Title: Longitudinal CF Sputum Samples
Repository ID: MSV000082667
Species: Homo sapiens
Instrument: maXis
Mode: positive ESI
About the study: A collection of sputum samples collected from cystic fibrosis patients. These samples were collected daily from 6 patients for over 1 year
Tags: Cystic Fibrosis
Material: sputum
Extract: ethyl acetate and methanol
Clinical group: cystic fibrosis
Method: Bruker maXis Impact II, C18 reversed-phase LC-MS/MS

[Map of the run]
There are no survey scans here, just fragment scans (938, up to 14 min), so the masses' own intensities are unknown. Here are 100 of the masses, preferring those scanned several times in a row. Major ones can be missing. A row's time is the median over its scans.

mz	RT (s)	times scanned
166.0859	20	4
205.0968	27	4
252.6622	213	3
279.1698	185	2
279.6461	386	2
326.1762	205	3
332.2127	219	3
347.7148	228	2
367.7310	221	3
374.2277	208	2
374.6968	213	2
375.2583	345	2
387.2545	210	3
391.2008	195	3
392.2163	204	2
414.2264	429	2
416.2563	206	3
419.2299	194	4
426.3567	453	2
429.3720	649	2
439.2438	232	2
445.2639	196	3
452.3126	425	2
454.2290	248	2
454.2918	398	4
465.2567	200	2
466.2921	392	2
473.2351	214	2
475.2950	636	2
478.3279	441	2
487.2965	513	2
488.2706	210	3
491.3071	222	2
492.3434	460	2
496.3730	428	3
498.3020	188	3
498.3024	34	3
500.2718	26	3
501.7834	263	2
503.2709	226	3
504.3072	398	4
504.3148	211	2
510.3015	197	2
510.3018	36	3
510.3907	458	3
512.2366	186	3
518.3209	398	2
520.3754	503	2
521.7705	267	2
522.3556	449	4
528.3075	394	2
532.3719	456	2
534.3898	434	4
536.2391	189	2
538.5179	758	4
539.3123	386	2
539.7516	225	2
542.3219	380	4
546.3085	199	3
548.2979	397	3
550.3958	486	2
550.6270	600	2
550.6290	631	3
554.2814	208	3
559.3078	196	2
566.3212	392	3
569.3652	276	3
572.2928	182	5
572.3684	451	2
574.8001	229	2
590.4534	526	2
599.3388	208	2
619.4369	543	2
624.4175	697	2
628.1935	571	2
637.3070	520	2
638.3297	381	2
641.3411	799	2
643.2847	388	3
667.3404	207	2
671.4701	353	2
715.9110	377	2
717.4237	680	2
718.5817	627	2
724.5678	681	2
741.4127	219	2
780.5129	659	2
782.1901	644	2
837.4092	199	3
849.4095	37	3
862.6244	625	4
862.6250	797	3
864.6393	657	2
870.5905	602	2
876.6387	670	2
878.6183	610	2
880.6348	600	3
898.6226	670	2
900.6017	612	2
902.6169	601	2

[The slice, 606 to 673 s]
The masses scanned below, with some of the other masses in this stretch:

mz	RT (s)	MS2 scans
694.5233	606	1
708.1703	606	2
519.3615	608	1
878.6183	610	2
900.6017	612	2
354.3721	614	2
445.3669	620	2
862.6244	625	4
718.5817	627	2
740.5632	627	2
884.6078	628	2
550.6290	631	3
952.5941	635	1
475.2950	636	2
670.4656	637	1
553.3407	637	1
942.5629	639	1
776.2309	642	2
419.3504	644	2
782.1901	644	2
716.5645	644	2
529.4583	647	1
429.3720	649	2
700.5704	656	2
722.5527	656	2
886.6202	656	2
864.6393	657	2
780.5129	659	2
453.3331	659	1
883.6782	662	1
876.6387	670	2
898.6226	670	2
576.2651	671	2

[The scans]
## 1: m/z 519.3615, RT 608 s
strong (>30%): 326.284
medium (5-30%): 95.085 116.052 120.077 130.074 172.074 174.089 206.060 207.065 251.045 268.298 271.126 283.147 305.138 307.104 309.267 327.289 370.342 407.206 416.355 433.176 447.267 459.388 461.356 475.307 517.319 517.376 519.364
Likely formula C30H50N2O3S ([M+H]+, ion C30H51N2O3S+). This scan alone may not settle the call.
Structure candidates for C30H50N2O3S [M+H]+, most likely first:
- 11% CCCCCCCCC=CCCCCCCCCNC(CS)C(=O)NC(Cc1ccccc1)C(=O)O (in silico)
- 6% CCCCCCCCCCCCCCCCCC1NC(C(=O)NC(Cc2ccccc2)C(=O)O)CS1 (in silico)
- 83% none of these
Peaks:
- 519.364: precursor
- 461.356: C28H49N2OS+ (C2H2O2 lost)
- 447.267: C25H39N2O3S+ (C5H12 lost)
- 326.284: C23H36N+
- 271.126: C16H19N2S+
- 206.060: C14H8NO+
- 116.052: C5H10NS+
- 95.085: C7H11+

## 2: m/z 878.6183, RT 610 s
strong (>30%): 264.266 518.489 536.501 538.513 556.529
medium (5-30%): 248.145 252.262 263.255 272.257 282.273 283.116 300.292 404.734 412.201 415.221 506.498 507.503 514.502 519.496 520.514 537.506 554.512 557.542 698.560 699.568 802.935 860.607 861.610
The ion is C46H88NO14+. This scan alone may not settle the call.

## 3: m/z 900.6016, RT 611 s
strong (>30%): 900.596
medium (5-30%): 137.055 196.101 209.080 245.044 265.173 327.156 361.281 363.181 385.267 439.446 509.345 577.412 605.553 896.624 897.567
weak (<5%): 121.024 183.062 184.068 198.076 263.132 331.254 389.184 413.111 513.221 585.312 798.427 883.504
Ion formula probably C46H87NNaO14+. Another ion of the same compound would help confirm this.

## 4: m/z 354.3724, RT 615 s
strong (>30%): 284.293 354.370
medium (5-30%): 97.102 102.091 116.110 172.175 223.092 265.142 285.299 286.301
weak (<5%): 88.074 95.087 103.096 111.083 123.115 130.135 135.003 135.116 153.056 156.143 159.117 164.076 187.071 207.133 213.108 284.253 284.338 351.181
Likely formula C23H47NO ([M+H]+, ion C23H48NO+).
Structure candidates for C23H47NO [M+H]+, most likely first:
- 8% N-(3-methylbutyl)octadecanamide, CCCCCCCCCCCCCCCCCC(=O)NCCC(C)C
- 6% amylamine-C18:0, CCCCCCCCCCCCCCCCCC(=O)NCCCCC
- 86% none of these
Peaks:
- 354.370: precursor
- 284.293: C18H38NO+ (C5H10 lost)
- 102.091: C5H12NO+
- 97.102: C7H13+

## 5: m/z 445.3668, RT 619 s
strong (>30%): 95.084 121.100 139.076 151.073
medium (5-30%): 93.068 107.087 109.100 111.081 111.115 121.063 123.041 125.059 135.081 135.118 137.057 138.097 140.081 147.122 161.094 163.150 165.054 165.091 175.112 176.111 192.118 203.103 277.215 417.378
Ion formula probably C29H49O3+.

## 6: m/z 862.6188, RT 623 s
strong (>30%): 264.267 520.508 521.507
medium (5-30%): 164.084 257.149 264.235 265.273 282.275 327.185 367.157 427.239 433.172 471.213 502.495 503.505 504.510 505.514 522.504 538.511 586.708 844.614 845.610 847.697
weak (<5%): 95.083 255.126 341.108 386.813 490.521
Tentatively the lipid Hex2Cer 34:1;O2 (C46H87NO13, [M+H]+).
Peaks:
- 844.614: C46H86NO12+ (H2O lost)
- 520.508: C34H66NO2+
- 341.108: C12H21O11+
- 264.267: C18H34N+

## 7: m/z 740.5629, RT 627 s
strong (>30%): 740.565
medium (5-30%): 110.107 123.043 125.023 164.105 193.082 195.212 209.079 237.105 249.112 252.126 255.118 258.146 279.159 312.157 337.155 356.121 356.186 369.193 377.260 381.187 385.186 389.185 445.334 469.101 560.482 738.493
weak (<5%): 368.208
The ion is C40H79NNaO9+. Another ion of the same compound would help confirm this.

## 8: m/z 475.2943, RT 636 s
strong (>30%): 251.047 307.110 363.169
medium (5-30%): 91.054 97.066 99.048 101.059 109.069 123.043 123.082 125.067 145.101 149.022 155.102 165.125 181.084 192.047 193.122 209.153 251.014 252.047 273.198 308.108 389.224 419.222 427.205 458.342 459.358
Ion formula probably C28H44O4P+. This scan alone may not settle the call.

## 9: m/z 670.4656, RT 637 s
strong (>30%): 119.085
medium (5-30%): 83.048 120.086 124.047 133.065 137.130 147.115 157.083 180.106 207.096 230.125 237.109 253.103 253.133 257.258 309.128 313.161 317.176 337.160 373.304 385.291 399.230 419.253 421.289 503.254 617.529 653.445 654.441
Fragments with one fitting formula: 119.085 C9H11+.

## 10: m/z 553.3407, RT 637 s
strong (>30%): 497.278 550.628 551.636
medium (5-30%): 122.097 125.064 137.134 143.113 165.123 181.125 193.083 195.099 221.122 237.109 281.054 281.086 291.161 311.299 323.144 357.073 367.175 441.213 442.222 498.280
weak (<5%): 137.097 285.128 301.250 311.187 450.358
Ion formula probably C32H51NaO4P+. Another ion of the same compound would help confirm this. Some main peaks are unassigned, so the spectrum may be mixed.

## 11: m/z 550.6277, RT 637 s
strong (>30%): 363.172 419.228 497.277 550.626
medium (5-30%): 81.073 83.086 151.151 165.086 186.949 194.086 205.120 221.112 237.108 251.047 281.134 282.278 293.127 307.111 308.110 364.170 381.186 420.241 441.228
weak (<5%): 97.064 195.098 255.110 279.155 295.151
Fragments with one fitting formula: 97.064 C6H9O+, 83.086 C6H11+.

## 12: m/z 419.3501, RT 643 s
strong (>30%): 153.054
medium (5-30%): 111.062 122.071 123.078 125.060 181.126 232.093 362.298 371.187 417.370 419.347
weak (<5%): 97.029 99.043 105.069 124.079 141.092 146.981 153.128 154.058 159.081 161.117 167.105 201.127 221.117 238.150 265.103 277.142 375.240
Ion formula probably C27H47O3+. This scan alone may not settle the call.
Peaks:
- 419.347: precursor
- 221.117: C13H17O3+
- 153.054: C8H9O3+
- 125.060: C7H9O2+
- 97.029: C5H5O2+

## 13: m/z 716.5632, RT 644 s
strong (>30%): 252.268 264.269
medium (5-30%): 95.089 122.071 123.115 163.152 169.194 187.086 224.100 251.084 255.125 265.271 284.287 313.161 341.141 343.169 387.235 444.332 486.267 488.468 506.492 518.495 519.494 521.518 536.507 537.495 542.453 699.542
Likely formula C40H77NO9 ([M+H]+, ion C40H78NO9+). This scan alone may not settle the call.
Peaks:
- 506.492: C33H64NO2+
- 488.468: C29H62NO4+
- 444.332: C24H46NO6+
- 264.269: C18H34N+
- 255.125: C16H17NO2+•
- 252.268: C17H34N+
- 169.194: C12H25+

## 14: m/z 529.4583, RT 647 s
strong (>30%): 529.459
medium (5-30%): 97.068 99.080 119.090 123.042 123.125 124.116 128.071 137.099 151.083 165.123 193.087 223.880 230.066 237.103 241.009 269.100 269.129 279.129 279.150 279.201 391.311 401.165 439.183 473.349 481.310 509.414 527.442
Fragments with one fitting formula: 165.123 C6H17N2O3+, 99.080 C6H11O+.

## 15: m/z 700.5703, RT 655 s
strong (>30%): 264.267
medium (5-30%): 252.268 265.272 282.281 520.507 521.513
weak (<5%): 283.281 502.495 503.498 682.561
The fragments point to hexosylceramide: HexCer 18:1;O2/16:0, C40H77NO8, [M+H]+.
Peaks:
- 520.507: C34H66NO2+
- 502.495: C34H64NO+
- 264.267: C18H34N+
- 252.268: C17H34N+

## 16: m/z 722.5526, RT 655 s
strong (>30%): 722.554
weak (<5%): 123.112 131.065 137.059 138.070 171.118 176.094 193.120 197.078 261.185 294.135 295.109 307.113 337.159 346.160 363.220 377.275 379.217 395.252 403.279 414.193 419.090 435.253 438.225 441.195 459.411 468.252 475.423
Elutes with scan 15, and the two masses fit one molecule, C40H77NO8, as [M+H]+ there and [M+Na]+ here. So this ion is probably C40H77NNaO8+.

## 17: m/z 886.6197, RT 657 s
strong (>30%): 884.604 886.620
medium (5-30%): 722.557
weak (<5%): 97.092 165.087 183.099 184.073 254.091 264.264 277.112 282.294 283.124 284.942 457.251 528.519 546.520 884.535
The ion is C46H89NNaO13+. Another ion of the same compound would help confirm this.

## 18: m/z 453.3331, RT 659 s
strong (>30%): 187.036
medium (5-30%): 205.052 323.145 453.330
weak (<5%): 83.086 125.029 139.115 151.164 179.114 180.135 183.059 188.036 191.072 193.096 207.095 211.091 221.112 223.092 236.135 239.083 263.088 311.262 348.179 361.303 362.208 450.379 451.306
Ion formula probably C28H46NaO3+. Another ion of the same compound would help confirm this.
Peaks:
- 453.330: precursor
- 187.036: C9H8NaO3+

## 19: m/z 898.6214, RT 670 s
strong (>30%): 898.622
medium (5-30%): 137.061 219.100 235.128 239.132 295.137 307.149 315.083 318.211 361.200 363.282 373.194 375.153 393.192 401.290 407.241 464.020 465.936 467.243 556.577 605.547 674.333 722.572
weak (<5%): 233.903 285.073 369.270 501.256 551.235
Probably Hex2Cer 35:1;O2, C47H89NO13, as [M+Na]+. Another ion of the same compound would help confirm this.
Peaks:
- 898.622: precursor
- 722.572: C46H76NO5+
- 556.577: C37H75NNa+
- 407.241: C23H35O6+
- 401.290: C22H41O6+
- 393.192: C24H27NO4+•
- 375.153: C16H25NO9+•
- 373.194: C29H25+
- 361.200: C21H29O5+
- 295.137: C12H23O8+
- 219.100: C13H15O3+

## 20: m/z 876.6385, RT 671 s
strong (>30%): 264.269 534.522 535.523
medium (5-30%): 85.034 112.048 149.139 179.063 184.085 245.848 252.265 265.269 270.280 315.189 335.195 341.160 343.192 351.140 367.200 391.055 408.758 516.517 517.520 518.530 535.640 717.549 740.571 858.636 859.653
Elutes with scan 19, and together they fit one molecule, C47H89NO13, as [M+Na]+ there and [M+H]+ here. The ion is then C47H90NO13+.

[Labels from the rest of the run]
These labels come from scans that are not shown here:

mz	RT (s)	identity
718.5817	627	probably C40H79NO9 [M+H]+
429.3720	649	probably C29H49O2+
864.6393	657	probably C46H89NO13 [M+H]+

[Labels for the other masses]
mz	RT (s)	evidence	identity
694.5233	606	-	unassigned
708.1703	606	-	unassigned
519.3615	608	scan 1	probably C30H50N2O3S [M+H]+
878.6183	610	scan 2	probably C46H88NO14+
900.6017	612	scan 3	tentatively C46H87NNaO14+
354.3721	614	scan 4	probably C23H47NO [M+H]+
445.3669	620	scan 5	tentatively C29H49O3+
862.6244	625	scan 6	tentatively Hex2Cer 34:1;O2, C46H87NO13 [M+H]+
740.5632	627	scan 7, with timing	probably [M+Na]+ of the molecule that gives 718.5817 (C40H79NO9)
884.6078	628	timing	probably [M+Na]+ of the molecule that gives 862.6244 (tentatively Hex2Cer 34:1;O2)
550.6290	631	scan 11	unassigned
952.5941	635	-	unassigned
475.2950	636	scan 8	tentatively C28H44O4P+
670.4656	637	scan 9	unassigned
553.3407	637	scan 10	tentatively C32H51NaO4P+ (the spectrum may be mixed)
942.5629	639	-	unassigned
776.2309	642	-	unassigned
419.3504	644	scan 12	tentatively C27H47O3+
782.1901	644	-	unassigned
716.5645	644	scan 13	probably C40H77NO9 [M+H]+
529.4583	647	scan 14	unassigned
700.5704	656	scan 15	HexCer 18:1;O2/16:0, C40H77NO8 [M+H]+
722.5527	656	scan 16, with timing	probably [M+Na]+ of the molecule that gives 700.5704 (HexCer 18:1;O2/16:0)
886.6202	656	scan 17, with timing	probably [M+Na]+ of the molecule that gives 864.6393 (C46H89NO13)
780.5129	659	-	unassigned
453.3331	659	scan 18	tentatively C28H46NaO3+
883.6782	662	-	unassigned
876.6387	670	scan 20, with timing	probably [M+H]+ of the molecule that gives 898.6226 (likely Hex2Cer 35:1;O2)
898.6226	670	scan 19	likely Hex2Cer 35:1;O2, C47H89NO13 [M+Na]+
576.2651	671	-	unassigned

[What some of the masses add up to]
- At 625 s, 2 masses probably come from one molecule, tentatively Hex2Cer 34:1;O2 (C46H87NO13): 862.6244 [M+H]+ and 884.6078 [M+Na]+.
- At 627 s, 2 masses probably come from one molecule, C40H79NO9: 718.5817 [M+H]+ and 740.5632 [M+Na]+.
- At 656 s, 2 masses probably come from one molecule, HexCer 18:1;O2/16:0 (C40H77NO8): 700.5704 [M+H]+ and 722.5527 [M+Na]+.
- At 657 s, 2 masses probably come from one molecule, C46H89NO13: 864.6393 [M+H]+ and 886.6202 [M+Na]+.
- At 670 s, 2 masses probably come from one molecule, likely Hex2Cer 35:1;O2 (C47H89NO13): 898.6226 [M+Na]+ and 876.6387 [M+H]+.